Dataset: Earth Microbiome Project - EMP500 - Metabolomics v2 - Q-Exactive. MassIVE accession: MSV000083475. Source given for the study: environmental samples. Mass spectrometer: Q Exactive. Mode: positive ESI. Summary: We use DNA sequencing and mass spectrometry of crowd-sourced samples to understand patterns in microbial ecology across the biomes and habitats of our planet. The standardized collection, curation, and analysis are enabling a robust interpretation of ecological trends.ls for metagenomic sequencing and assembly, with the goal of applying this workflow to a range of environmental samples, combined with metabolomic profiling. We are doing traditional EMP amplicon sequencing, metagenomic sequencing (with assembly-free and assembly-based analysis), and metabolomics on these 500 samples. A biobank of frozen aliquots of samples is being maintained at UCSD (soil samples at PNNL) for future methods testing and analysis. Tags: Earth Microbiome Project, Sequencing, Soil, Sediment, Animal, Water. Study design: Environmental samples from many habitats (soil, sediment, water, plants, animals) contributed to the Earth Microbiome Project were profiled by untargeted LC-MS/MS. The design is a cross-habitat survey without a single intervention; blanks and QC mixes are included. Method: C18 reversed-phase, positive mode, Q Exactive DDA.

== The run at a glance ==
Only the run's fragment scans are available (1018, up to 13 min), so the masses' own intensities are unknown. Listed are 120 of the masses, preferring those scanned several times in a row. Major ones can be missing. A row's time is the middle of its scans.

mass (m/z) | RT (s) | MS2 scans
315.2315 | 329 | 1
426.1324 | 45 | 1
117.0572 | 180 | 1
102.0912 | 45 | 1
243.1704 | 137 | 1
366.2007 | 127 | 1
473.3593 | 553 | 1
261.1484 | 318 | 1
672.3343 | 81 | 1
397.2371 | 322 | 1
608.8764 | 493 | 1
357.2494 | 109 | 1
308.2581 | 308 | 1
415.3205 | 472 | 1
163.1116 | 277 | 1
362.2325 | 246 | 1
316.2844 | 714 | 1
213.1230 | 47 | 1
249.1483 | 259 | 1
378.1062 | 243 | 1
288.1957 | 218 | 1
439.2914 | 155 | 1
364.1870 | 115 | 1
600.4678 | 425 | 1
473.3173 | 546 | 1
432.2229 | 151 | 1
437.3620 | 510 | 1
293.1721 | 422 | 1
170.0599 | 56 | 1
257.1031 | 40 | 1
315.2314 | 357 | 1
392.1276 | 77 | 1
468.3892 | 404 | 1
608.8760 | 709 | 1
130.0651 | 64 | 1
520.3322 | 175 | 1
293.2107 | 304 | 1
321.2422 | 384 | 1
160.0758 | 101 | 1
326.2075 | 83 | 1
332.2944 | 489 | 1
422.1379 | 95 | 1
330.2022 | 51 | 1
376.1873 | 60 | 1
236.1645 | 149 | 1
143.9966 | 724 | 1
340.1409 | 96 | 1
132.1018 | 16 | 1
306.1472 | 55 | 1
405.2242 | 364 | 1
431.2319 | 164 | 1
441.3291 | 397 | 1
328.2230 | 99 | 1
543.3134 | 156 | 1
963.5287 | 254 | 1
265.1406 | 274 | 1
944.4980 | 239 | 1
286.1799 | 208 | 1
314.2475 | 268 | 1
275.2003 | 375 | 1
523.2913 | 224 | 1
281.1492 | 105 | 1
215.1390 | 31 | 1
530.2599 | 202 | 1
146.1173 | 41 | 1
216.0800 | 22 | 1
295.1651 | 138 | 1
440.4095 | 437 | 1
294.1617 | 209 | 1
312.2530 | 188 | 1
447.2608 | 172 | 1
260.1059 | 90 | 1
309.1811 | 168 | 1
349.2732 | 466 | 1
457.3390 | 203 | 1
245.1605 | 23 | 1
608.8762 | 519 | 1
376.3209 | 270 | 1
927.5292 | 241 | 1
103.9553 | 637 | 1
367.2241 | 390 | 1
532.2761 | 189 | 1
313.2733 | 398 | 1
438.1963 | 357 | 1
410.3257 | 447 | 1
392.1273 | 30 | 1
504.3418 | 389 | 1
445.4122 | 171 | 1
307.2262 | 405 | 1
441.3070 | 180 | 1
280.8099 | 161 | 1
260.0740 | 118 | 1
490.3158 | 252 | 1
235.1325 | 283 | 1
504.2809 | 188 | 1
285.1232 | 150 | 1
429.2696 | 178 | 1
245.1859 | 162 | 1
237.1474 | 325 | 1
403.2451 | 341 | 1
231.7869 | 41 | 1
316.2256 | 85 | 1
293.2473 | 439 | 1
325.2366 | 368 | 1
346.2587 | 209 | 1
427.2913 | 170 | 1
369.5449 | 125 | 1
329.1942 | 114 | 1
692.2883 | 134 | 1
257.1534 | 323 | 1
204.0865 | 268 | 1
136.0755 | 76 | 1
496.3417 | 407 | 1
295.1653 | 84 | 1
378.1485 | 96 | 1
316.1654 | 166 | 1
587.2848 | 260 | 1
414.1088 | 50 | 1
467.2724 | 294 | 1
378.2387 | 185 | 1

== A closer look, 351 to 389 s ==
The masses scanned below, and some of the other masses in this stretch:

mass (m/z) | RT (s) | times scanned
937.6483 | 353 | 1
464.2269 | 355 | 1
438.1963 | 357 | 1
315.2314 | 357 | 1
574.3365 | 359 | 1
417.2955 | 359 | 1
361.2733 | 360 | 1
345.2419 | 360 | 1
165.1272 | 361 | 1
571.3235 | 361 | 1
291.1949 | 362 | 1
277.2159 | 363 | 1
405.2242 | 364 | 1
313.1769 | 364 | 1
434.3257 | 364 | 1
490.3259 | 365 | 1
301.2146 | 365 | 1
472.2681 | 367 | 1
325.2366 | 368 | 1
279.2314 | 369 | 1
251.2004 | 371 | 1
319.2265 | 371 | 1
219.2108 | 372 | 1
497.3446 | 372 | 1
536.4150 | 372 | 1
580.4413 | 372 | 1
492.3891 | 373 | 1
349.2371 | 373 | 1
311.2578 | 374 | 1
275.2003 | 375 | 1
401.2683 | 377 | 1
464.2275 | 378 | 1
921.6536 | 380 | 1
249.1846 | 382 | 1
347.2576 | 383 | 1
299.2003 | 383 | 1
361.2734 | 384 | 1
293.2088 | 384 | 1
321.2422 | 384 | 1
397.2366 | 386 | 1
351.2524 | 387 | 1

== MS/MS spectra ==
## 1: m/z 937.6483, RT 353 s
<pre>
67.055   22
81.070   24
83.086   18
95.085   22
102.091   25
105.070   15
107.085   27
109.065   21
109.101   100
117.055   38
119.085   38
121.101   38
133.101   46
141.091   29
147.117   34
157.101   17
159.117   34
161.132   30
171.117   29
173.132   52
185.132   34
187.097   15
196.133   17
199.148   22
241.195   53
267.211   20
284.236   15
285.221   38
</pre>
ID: Small ions: 173.132 C13H17+, 171.117 C13H15+, 161.132 C12H17+, 159.117 C12H15+, 157.101 C12H13+, 147.117 C11H15+, 141.091 C8H13O2+, 133.101 C10H13+, 121.101 C9H13+, 119.085 C9H11+, 117.055 C5H9O3+, 109.101 C8H13+, 109.065 C7H9O+, 107.085 C8H11+, 105.070 C8H9+, 102.091 C5H12NO+, 95.085 C7H11+, 83.086 C6H11+, 81.070 C6H9+, 67.055 C5H7+.

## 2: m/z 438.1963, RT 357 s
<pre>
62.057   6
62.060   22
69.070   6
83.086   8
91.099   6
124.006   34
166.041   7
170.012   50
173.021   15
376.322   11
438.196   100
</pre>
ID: Small ions: 83.086 C6H11+, 69.070 C5H9+, 62.060 C2H8NO+.

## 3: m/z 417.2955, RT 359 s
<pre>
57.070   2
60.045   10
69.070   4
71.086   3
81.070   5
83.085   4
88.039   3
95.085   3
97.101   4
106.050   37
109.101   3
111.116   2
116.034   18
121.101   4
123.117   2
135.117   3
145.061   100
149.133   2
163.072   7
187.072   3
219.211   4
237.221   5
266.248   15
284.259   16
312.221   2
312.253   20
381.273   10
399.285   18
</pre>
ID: Likely formula C21H40N2O6 ([M+H]+, ion C21H41N2O6+). Class: Carboxylic acids and derivatives.
Peak formulas, by exact mass: 399.285 C21H39N2O5+ (loss of H2O); 381.273 C21H37N2O4+ (loss of 2 H2O); 312.253 C18H34NO3+ (loss of C3H7NO3); 284.259 C17H34NO2+ (loss of C4H7NO4); 266.248 C17H32NO+ (loss of C4H9NO5); 237.221 C16H29O+ (loss of C5H12N2O5); 163.072 C5H11N2O4+; 145.061 C5H9N2O3+; 116.034 C4H6NO3+; 106.050 C3H8NO3+; 81.070 C6H9+; 60.045 C2H6NO+
Ranked candidates for C21H40N2O6 [M+H]+: CCCCCCCCCCCCCC(O)CC(=O)NCC(=O)NC(CO)C(=O)O (in silico), p=0.15; CC(C)CCCCCCCCCCC(O)CC(=O)NCC(=O)NC(CO)C(=O)O (in silico), p=0.06; other, p=0.79

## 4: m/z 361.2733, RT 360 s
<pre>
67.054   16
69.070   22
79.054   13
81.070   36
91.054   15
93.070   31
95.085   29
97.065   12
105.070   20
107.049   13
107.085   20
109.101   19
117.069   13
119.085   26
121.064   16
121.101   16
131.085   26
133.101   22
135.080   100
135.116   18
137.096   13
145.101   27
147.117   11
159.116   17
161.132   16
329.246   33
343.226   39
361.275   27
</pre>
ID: Composition C23H37O3+; not identified further.
Peak formulas, by exact mass: 361.275 C23H37O3+ (precursor); 161.132 C12H17+; 159.116 C12H15+; 147.117 C11H15+; 145.101 C11H13+; 137.096 C9H13O+; 135.116 C10H15+; 135.080 C9H11O+; 133.101 C10H13+; 131.085 C10H11+; 121.101 C9H13+; 121.064 C8H9O+; 119.085 C9H11+; 117.069 C9H9+; 109.101 C8H13+; 107.085 C8H11+; 107.049 C7H7O+; 105.070 C8H9+; 97.065 C6H9O+; 95.085 C7H11+; 93.070 C7H9+; 91.054 C7H7+; 81.070 C6H9+; 79.054 C6H7+; 69.070 C5H9+; 67.054 C5H7+

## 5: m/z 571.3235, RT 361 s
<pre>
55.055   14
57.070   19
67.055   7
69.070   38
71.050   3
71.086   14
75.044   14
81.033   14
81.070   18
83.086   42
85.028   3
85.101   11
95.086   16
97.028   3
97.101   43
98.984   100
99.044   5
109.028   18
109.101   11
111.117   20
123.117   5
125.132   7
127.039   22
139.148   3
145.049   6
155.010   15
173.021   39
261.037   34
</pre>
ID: Ion formula probably C26H52O11P+.
Peak formulas, by exact mass: 261.037 C6H14O9P+; 173.021 C3H10O6P+; 155.010 C3H8O5P+; 145.049 C6H9O4+; 127.039 C6H7O3+; 125.132 C9H17+; 123.117 C9H15+; 111.117 C8H15+; 109.101 C8H13+; 109.028 C6H5O2+; 99.044 C5H7O2+; 98.984 H4O4P+; 97.101 C7H13+; 95.086 C7H11+; 85.101 C6H13+; 83.086 C6H11+; 81.070 C6H9+; 81.033 C5H5O+; 75.044 C3H7O2+; 71.086 C5H11+; 69.070 C5H9+; 67.055 C5H7+; 57.070 C4H9+; 55.055 C4H7+

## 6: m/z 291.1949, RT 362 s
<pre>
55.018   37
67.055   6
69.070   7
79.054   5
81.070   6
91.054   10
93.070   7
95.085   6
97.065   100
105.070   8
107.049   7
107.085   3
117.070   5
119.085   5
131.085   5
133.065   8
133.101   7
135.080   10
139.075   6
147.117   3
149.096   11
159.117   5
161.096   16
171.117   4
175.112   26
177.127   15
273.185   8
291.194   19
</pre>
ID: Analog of Medrysone (CC(=O)C1CCC2C3CC(C)C4=CC(=O)CCC4(C)C3C(O)CC12C); mass difference -54.0470, -C4H6. So [M+H]+ of C18H26O3. The formula is firmer than the structure.
Peak formulas, by exact mass: 291.194 C18H27O3+ (precursor); 273.185 C18H25O2+ (loss of H2O); 177.127 C12H17O+ (loss of C6H10O2); 175.112 C12H15O+ (loss of C6H12O2); 171.117 C13H15+ (loss of C5H12O3); 161.096 C11H13O+ (loss of C7H14O2); 159.117 C12H15+ (loss of C6H12O3); 149.096 C10H13O+ (loss of C8H14O2); 147.117 C11H15+ (loss of C7H12O3); 135.080 C9H11O+ (loss of C9H16O2); 133.101 C10H13+ (loss of C8H14O3); 131.085 C10H11+ (loss of C8H16O3); 119.085 C9H11+ (loss of C9H16O3); 117.070 C9H9+ (loss of C9H18O3); 107.085 C8H11+ (loss of C10H16O3); 107.049 C7H7O+ (loss of C11H20O2); 105.070 C8H9+ (loss of C10H18O3); 97.065 C6H9O+ (loss of C12H18O2); 95.085 C7H11+ (loss of C11H16O3); 93.070 C7H9+ (loss of C11H18O3); 91.054 C7H7+; 81.070 C6H9+; 79.054 C6H7+; 69.070 C5H9+; 67.055 C5H7+; 55.018 C3H3O+

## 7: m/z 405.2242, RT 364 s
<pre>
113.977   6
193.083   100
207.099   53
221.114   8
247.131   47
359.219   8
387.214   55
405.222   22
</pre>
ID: Ion formula probably C21H34NaO6+.
Peak formulas, by exact mass: 405.222 C21H34NaO6+ (precursor); 387.214 C21H32NaO5+ (loss of H2O); 359.219 C20H32NaO4+ (loss of CH2O2); 247.131 C13H20NaO3+ (loss of C8H14O3); 221.114 C11H18NaO3+ (loss of C10H16O3); 207.099 C10H16NaO3+ (loss of C11H18O3); 193.083 C9H14NaO3+

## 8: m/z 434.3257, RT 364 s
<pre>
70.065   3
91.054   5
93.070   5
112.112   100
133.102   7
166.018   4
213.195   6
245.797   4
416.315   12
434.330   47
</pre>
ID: Composition C26H44NO4+; not identified further. Class: Steroids and steroid derivatives.
Peak formulas, by exact mass: 434.330 C26H44NO4+ (precursor); 416.315 C26H42NO3+ (loss of H2O); 133.102 C10H13+; 112.112 C7H14N+; 93.070 C7H9+; 91.054 C7H7+

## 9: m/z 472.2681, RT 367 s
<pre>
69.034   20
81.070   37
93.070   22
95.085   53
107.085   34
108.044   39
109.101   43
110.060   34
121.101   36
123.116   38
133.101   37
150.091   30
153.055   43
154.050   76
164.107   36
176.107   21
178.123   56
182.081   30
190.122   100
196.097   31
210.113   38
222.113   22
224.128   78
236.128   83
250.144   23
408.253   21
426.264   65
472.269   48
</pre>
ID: Likely formula C27H37NO6 ([M+H]+, ion C27H38NO6+). Class: Prenol lipids.
Peak formulas, by exact mass: 472.269 C27H38NO6+ (precursor); 426.264 C26H36NO4+ (loss of CH2O2); 408.253 C26H34NO3+ (loss of CH2O2 + H2O); 250.144 C14H20NO3+; 236.128 C13H18NO3+; 224.128 C12H18NO3+; 222.113 C12H16NO3+; 210.113 C11H16NO3+; 196.097 C10H14NO3+; 190.122 C12H16NO+; 182.081 C9H12NO3+; 178.123 C11H16NO+; 176.107 C11H14NO+; 164.107 C10H14NO+; 154.050 C7H8NO3+; 153.055 C8H9O3+; 150.091 C9H12NO+; 133.101 C10H13+; 123.116 C9H15+; 121.101 C9H13+; 110.060 C6H8NO+; 109.101 C8H13+; 108.044 C6H6NO+; 107.085 C8H11+; 95.085 C7H11+; 93.070 C7H9+; 81.070 C6H9+; 69.034 C4H5O+
Ranked candidates for C27H37NO6 [M+H]+: CC(=CCCC1=CCN(CC(=O)O)C1=O)CCC=C(C)CCCC(C)C=C1OC(=O)C(C)=C1O, p=0.09; CC(=CCCC1=CC(=O)N(CC(=O)O)C1)CCC=C(C)CCCC(C)C=C1OC(=O)C(C)=C1O, p=0.07; other, p=0.84

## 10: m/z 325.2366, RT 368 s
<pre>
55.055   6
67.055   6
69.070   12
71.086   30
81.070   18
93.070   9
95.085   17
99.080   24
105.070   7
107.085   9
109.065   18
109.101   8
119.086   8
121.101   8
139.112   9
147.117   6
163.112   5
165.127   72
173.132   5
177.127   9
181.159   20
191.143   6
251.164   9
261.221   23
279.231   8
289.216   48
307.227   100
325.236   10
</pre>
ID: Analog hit: FA 18:2;O | [M+H]+ | delta +27.9949 | +CO. That gives C19H32O4 ([M+H]+). The formula is firmer than the structure.
Peak formulas, by exact mass: 325.236 C19H33O4+ (precursor); 307.227 C19H31O3+ (loss of H2O); 289.216 C19H29O2+ (loss of 2 H2O); 279.231 C18H31O2+ (loss of CH2O2); 261.221 C18H29O+ (loss of CH2O2 + H2O); 251.164 C15H23O3+ (loss of C4H10O); 191.143 C13H19O+ (loss of C6H14O3); 181.159 C12H21O+ (loss of C7H12O3); 177.127 C12H17O+ (loss of C7H16O3); 173.132 C13H17+; 165.127 C11H17O+ (loss of C8H16O3); 163.112 C11H15O+ (loss of C8H18O3); 147.117 C11H15+ (loss of C8H18O4); 139.112 C9H15O+ (loss of C10H18O3); 121.101 C9H13+; 119.086 C9H11+; 109.101 C8H13+; 109.065 C7H9O+; 107.085 C8H11+; 105.070 C8H9+; 99.080 C6H11O+; 95.085 C7H11+; 93.070 C7H9+; 81.070 C6H9+

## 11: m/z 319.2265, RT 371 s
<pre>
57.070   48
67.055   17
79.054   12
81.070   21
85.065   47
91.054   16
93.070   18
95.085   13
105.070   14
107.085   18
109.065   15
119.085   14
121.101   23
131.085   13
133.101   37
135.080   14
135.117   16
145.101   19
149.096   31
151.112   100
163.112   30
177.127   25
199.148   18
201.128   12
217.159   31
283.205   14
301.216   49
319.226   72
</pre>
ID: Composition C20H31O3+; not identified further.
Peak formulas, by exact mass: 319.226 C20H31O3+ (precursor); 301.216 C20H29O2+ (loss of H2O); 283.205 C20H27O+ (loss of 2 H2O); 217.159 C15H21O+ (loss of C5H10O2); 201.128 C14H17O+ (loss of C6H14O2); 199.148 C15H19+ (loss of C5H12O3); 177.127 C12H17O+ (loss of C8H14O2); 163.112 C11H15O+ (loss of C9H16O2); 151.112 C10H15O+ (loss of C10H16O2); 149.096 C10H13O+ (loss of C10H18O2); 145.101 C11H13+ (loss of C9H18O3); 135.117 C10H15+ (loss of C10H16O3); 135.080 C9H11O+ (loss of C11H20O2); 133.101 C10H13+ (loss of C10H18O3); 131.085 C10H11+ (loss of C10H20O3); 121.101 C9H13+ (loss of C11H18O3); 119.085 C9H11+; 109.065 C7H9O+; 107.085 C8H11+; 105.070 C8H9+; 95.085 C7H11+; 93.070 C7H9+; 91.054 C7H7+; 85.065 C5H9O+; 81.070 C6H9+; 79.054 C6H7+; 67.055 C5H7+; 57.070 C4H9+

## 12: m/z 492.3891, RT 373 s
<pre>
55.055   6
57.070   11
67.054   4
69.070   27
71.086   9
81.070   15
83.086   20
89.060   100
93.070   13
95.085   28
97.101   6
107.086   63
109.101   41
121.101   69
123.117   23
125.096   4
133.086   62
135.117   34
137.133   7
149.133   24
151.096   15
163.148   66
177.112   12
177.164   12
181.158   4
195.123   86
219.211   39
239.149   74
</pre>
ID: Likely formula C26H50O7 ([M+NH4]+, ion C26H54NO7+).
Peak formulas, by exact mass: 239.149 C10H23O6+; 219.211 C16H27+; 195.123 C8H19O5+; 177.164 C13H21+; 163.148 C12H19+; 151.096 C6H15O4+; 149.133 C11H17+; 137.133 C10H17+; 135.117 C10H15+; 125.096 C8H13O+; 123.117 C9H15+; 121.101 C9H13+; 109.101 C8H13+; 107.086 C8H11+; 97.101 C7H13+; 95.085 C7H11+; 93.070 C7H9+; 83.086 C6H11+; 81.070 C6H9+; 71.086 C5H11+; 69.070 C5H9+; 67.054 C5H7+; 57.070 C4H9+; 55.055 C4H7+

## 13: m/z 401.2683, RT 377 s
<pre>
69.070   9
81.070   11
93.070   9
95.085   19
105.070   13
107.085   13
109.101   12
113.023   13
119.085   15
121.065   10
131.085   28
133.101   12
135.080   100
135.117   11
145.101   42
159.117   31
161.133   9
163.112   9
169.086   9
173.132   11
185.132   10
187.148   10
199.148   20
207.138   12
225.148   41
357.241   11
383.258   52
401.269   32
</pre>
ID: Ion formula probably C25H37O4+.
Peak formulas, by exact mass: 401.269 C25H37O4+ (precursor); 383.258 C25H35O3+ (loss of H2O); 357.241 C23H33O3+ (loss of C2H4O); 225.148 C13H21O3+ (loss of C12H16O); 207.138 C13H19O2+ (loss of C12H18O2); 199.148 C15H19+; 187.148 C14H19+; 185.132 C14H17+; 173.132 C13H17+; 169.086 C9H13O3+; 163.112 C11H15O+; 161.133 C12H17+; 159.117 C12H15+; 145.101 C11H13+; 135.117 C10H15+; 135.080 C9H11O+; 133.101 C10H13+; 131.085 C10H11+; 121.065 C8H9O+; 119.085 C9H11+; 113.023 C5H5O3+; 109.101 C8H13+; 107.085 C8H11+; 105.070 C8H9+; 95.085 C7H11+; 93.070 C7H9+; 81.070 C6H9+; 69.070 C5H9+
Ranked candidates for C25H36O4 [M+H]+: CC(=CC=CC(C)CC1OC(=O)C(C)=C1O)CCCC(C)CCCc1ccoc1, p=0.10; other, p=0.90

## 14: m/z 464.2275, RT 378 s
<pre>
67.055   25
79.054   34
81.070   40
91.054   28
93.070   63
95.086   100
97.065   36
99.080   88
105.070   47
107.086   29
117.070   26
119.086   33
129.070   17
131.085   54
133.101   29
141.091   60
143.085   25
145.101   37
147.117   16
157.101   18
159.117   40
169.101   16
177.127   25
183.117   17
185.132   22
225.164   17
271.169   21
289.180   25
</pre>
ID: Ranked ion formulas (unconfirmed): C24H34NO8+ 0.87. Top candidate: [M+NH4]+ of C24H30O8. Assuming C24H34NO8+: peaks explained: 289.180 C18H25O3+, 271.169 C18H23O2+, 225.164 C17H21+, 185.132 C14H17+, 183.117 C14H15+, 177.127 C12H17O+, 169.101 C13H13+, 159.117 C12H15+, 157.101 C12H13+, 147.117 C11H15+, 145.101 C11H13+, 143.085 C11H11+, 141.091 C8H13O2+, 133.101 C10H13+, 131.085 C10H11+, 129.070 C10H9+, 119.086 C9H11+, 117.070 C9H9+, 107.086 C8H11+, 105.070 C8H9+, 99.080 C6H11O+, 97.065 C6H9O+, 95.086 C7H11+, 93.070 C7H9+, 91.054 C7H7+, 81.070 C6H9+, 79.054 C6H7+, 67.055 C5H7+.

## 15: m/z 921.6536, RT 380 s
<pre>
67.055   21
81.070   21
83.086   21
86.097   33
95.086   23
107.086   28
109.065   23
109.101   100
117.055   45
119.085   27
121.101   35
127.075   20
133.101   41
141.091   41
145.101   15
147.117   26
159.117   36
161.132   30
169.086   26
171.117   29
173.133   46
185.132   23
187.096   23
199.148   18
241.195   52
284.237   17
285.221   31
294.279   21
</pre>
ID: Small ions: 173.133 C13H17+, 171.117 C13H15+, 169.086 C9H13O3+, 161.132 C12H17+, 159.117 C12H15+, 147.117 C11H15+, 145.101 C11H13+, 141.091 C8H13O2+, 133.101 C10H13+, 127.075 C7H11O2+, 121.101 C9H13+, 119.085 C9H11+, 117.055 C5H9O3+, 109.101 C8H13+, 109.065 C7H9O+, 107.086 C8H11+, 95.086 C7H11+, 86.097 C5H12N+, 83.086 C6H11+, 81.070 C6H9+, 67.055 C5H7+. Commonly read as 86.097 (leucine or isoleucine immonium), though other structures fit.

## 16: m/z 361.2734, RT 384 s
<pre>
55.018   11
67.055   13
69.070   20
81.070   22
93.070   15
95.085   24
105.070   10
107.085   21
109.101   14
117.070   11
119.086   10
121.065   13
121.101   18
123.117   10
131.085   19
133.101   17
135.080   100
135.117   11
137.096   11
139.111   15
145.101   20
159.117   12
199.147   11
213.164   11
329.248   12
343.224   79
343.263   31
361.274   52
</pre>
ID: Composition C23H37O3+; not identified further.
Peak formulas, by exact mass: 361.274 C23H37O3+ (precursor); 343.263 C23H35O2+ (loss of H2O); 329.248 C22H33O2+ (loss of CH4O); 213.164 C16H21+ (loss of C7H16O3); 199.147 C15H19+ (loss of C8H18O3); 159.117 C12H15+; 145.101 C11H13+; 139.111 C9H15O+; 137.096 C9H13O+; 135.117 C10H15+; 135.080 C9H11O+; 133.101 C10H13+; 131.085 C10H11+; 123.117 C9H15+; 121.101 C9H13+; 121.065 C8H9O+; 119.086 C9H11+; 117.070 C9H9+; 109.101 C8H13+; 107.085 C8H11+; 105.070 C8H9+; 95.085 C7H11+; 93.070 C7H9+; 81.070 C6H9+; 69.070 C5H9+; 67.055 C5H7+; 55.018 C3H3O+

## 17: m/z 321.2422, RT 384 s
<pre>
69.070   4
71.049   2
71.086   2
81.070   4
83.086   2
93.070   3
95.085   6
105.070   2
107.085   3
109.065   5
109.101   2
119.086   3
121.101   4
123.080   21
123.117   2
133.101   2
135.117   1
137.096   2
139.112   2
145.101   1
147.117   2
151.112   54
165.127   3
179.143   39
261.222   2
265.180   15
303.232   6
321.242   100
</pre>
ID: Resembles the [M+H]+ spectrum of FA 18:3 (m/z 279.2319); the precursor differs by +C2H2O. That gives C20H32O3 ([M+H]+). The formula is firmer than the structure.
Peak formulas, by exact mass: 321.242 C20H33O3+ (precursor); 303.232 C20H31O2+ (loss of H2O); 265.180 C16H25O3+ (loss of C4H8); 179.143 C12H19O+ (loss of C8H14O2); 165.127 C11H17O+ (loss of C9H16O2); 151.112 C10H15O+ (loss of C10H18O2); 147.117 C11H15+ (loss of C9H18O3); 145.101 C11H13+ (loss of C9H20O3); 139.112 C9H15O+ (loss of C11H18O2); 137.096 C9H13O+ (loss of C11H20O2); 135.117 C10H15+ (loss of C10H18O3); 133.101 C10H13+ (loss of C10H20O3); 123.117 C9H15+ (loss of C11H18O3); 123.080 C8H11O+ (loss of C12H22O2); 121.101 C9H13+; 119.086 C9H11+; 109.101 C8H13+; 109.065 C7H9O+; 107.085 C8H11+; 105.070 C8H9+; 95.085 C7H11+; 93.070 C7H9+; 83.086 C6H11+; 81.070 C6H9+; 69.070 C5H9+

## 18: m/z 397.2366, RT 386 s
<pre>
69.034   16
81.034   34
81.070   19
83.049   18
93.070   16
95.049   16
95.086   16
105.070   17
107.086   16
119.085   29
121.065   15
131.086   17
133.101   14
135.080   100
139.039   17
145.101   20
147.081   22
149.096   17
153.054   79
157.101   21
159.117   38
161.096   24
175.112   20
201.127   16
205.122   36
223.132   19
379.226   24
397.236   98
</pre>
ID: Composition C25H33O4+; not identified further. Class: Prenol lipids.
Peak formulas, by exact mass: 397.236 C25H33O4+ (precursor); 379.226 C25H31O3+ (loss of H2O); 223.132 C13H19O3+ (loss of C12H14O); 205.122 C13H17O2+ (loss of C12H16O2); 201.127 C14H17O+ (loss of C11H16O3); 175.112 C12H15O+; 161.096 C11H13O+; 159.117 C12H15+; 157.101 C12H13+; 153.054 C8H9O3+; 149.096 C10H13O+; 147.081 C10H11O+; 145.101 C11H13+; 139.039 C7H7O3+; 135.080 C9H11O+; 133.101 C10H13+; 131.086 C10H11+; 121.065 C8H9O+; 119.085 C9H11+; 107.086 C8H11+; 105.070 C8H9+; 95.086 C7H11+; 95.049 C6H7O+; 93.070 C7H9+; 83.049 C5H7O+; 81.070 C6H9+; 81.034 C5H5O+; 69.034 C4H5O+
Ranked candidates for C25H32O4 [M+H]+: CC(=CC=CC1(C)CCCc2ccoc21)CCCC(C)C=C1OC(=O)C(C)=C1O, p=0.13; CC(C=CC=C(C)CCCC(C)C=C1OC(=O)C(C)=C1O)=CCCc1ccoc1 (in silico), p=0.05; Ircinianin, CC(=CC1C=C(C)C2CCC(C)C2C12OC(=O)C(C)=C2O)CCCc1ccoc1, p=0.04; other, p=0.78

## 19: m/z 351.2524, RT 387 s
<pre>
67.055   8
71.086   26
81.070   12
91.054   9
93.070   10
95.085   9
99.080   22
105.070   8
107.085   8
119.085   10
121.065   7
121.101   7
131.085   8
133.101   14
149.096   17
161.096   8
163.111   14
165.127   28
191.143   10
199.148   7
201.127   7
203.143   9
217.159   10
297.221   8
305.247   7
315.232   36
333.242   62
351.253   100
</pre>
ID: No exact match. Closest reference: FA 18:2;O3 ([M+H-2H2O]+ 293.2111), shifted by +58.0419 (+C3H6O). That gives C21H35O4+. The link is tentative.
Peak formulas, by exact mass: 351.253 C21H35O4+ (precursor); 333.242 C21H33O3+ (loss of H2O); 315.232 C21H31O2+ (loss of 2 H2O); 305.247 C20H33O2+ (loss of CH2O2); 297.221 C21H29O+ (loss of 3 H2O); 217.159 C15H21O+ (loss of C6H14O3); 203.143 C14H19O+ (loss of C7H16O3); 191.143 C13H19O+ (loss of C8H16O3); 165.127 C11H17O+ (loss of C10H18O3); 163.111 C11H15O+ (loss of C10H20O3); 149.096 C10H13O+; 133.101 C10H13+; 131.085 C10H11+; 121.101 C9H13+; 121.065 C8H9O+; 119.085 C9H11+; 107.085 C8H11+; 105.070 C8H9+; 95.085 C7H11+; 93.070 C7H9+; 91.054 C7H7+; 81.070 C6H9+; 67.055 C5H7+

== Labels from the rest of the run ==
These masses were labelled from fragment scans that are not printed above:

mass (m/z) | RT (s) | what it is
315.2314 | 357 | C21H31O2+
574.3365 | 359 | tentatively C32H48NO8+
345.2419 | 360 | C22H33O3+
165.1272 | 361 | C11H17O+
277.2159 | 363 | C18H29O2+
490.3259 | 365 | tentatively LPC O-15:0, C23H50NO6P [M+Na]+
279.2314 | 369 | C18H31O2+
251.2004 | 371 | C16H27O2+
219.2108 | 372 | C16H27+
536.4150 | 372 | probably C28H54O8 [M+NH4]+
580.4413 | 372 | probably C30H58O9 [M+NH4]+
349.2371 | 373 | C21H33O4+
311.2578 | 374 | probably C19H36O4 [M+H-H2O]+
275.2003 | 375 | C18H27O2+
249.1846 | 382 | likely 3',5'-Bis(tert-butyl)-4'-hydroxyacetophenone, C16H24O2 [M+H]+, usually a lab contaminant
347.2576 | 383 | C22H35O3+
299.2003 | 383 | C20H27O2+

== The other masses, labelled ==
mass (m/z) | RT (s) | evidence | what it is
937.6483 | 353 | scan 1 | unassigned
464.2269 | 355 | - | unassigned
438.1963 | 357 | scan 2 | unassigned
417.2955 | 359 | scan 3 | probably C21H40N2O6 [M+H]+
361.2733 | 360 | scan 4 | C23H37O3+
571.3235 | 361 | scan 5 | tentatively C26H52O11P+
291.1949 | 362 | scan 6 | probably C18H26O3 [M+H]+
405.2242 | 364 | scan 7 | tentatively C21H34NaO6+
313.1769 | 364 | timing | probably [M+Na]+ of the molecule that gives 291.1949 (C18H26O3)
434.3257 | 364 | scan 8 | C26H44NO4+
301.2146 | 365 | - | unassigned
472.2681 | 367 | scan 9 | probably C27H37NO6 [M+H]+
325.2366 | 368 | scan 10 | probably C19H32O4 [M+H]+
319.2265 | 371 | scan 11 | C20H31O3+
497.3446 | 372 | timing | probably [M+Na]+ of the molecule that gives 492.3891 (C26H50O7)
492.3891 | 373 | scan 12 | probably C26H50O7 [M+NH4]+
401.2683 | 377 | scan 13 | tentatively C25H37O4+
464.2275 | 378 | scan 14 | unassigned
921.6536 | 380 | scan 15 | unassigned
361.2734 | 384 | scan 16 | C23H37O3+
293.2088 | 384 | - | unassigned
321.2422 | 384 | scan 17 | probably C20H32O3 [M+H]+
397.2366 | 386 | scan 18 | C25H33O4+
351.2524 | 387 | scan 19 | C21H35O4+

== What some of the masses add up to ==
- At 362 s, 2 masses probably come from one molecule, C18H26O3: 291.1949 [M+H]+ and 313.1769 [M+Na]+.
- At 373 s, 2 masses probably come from one molecule, C26H50O7: 492.3891 [M+NH4]+ and 497.3446 [M+Na]+.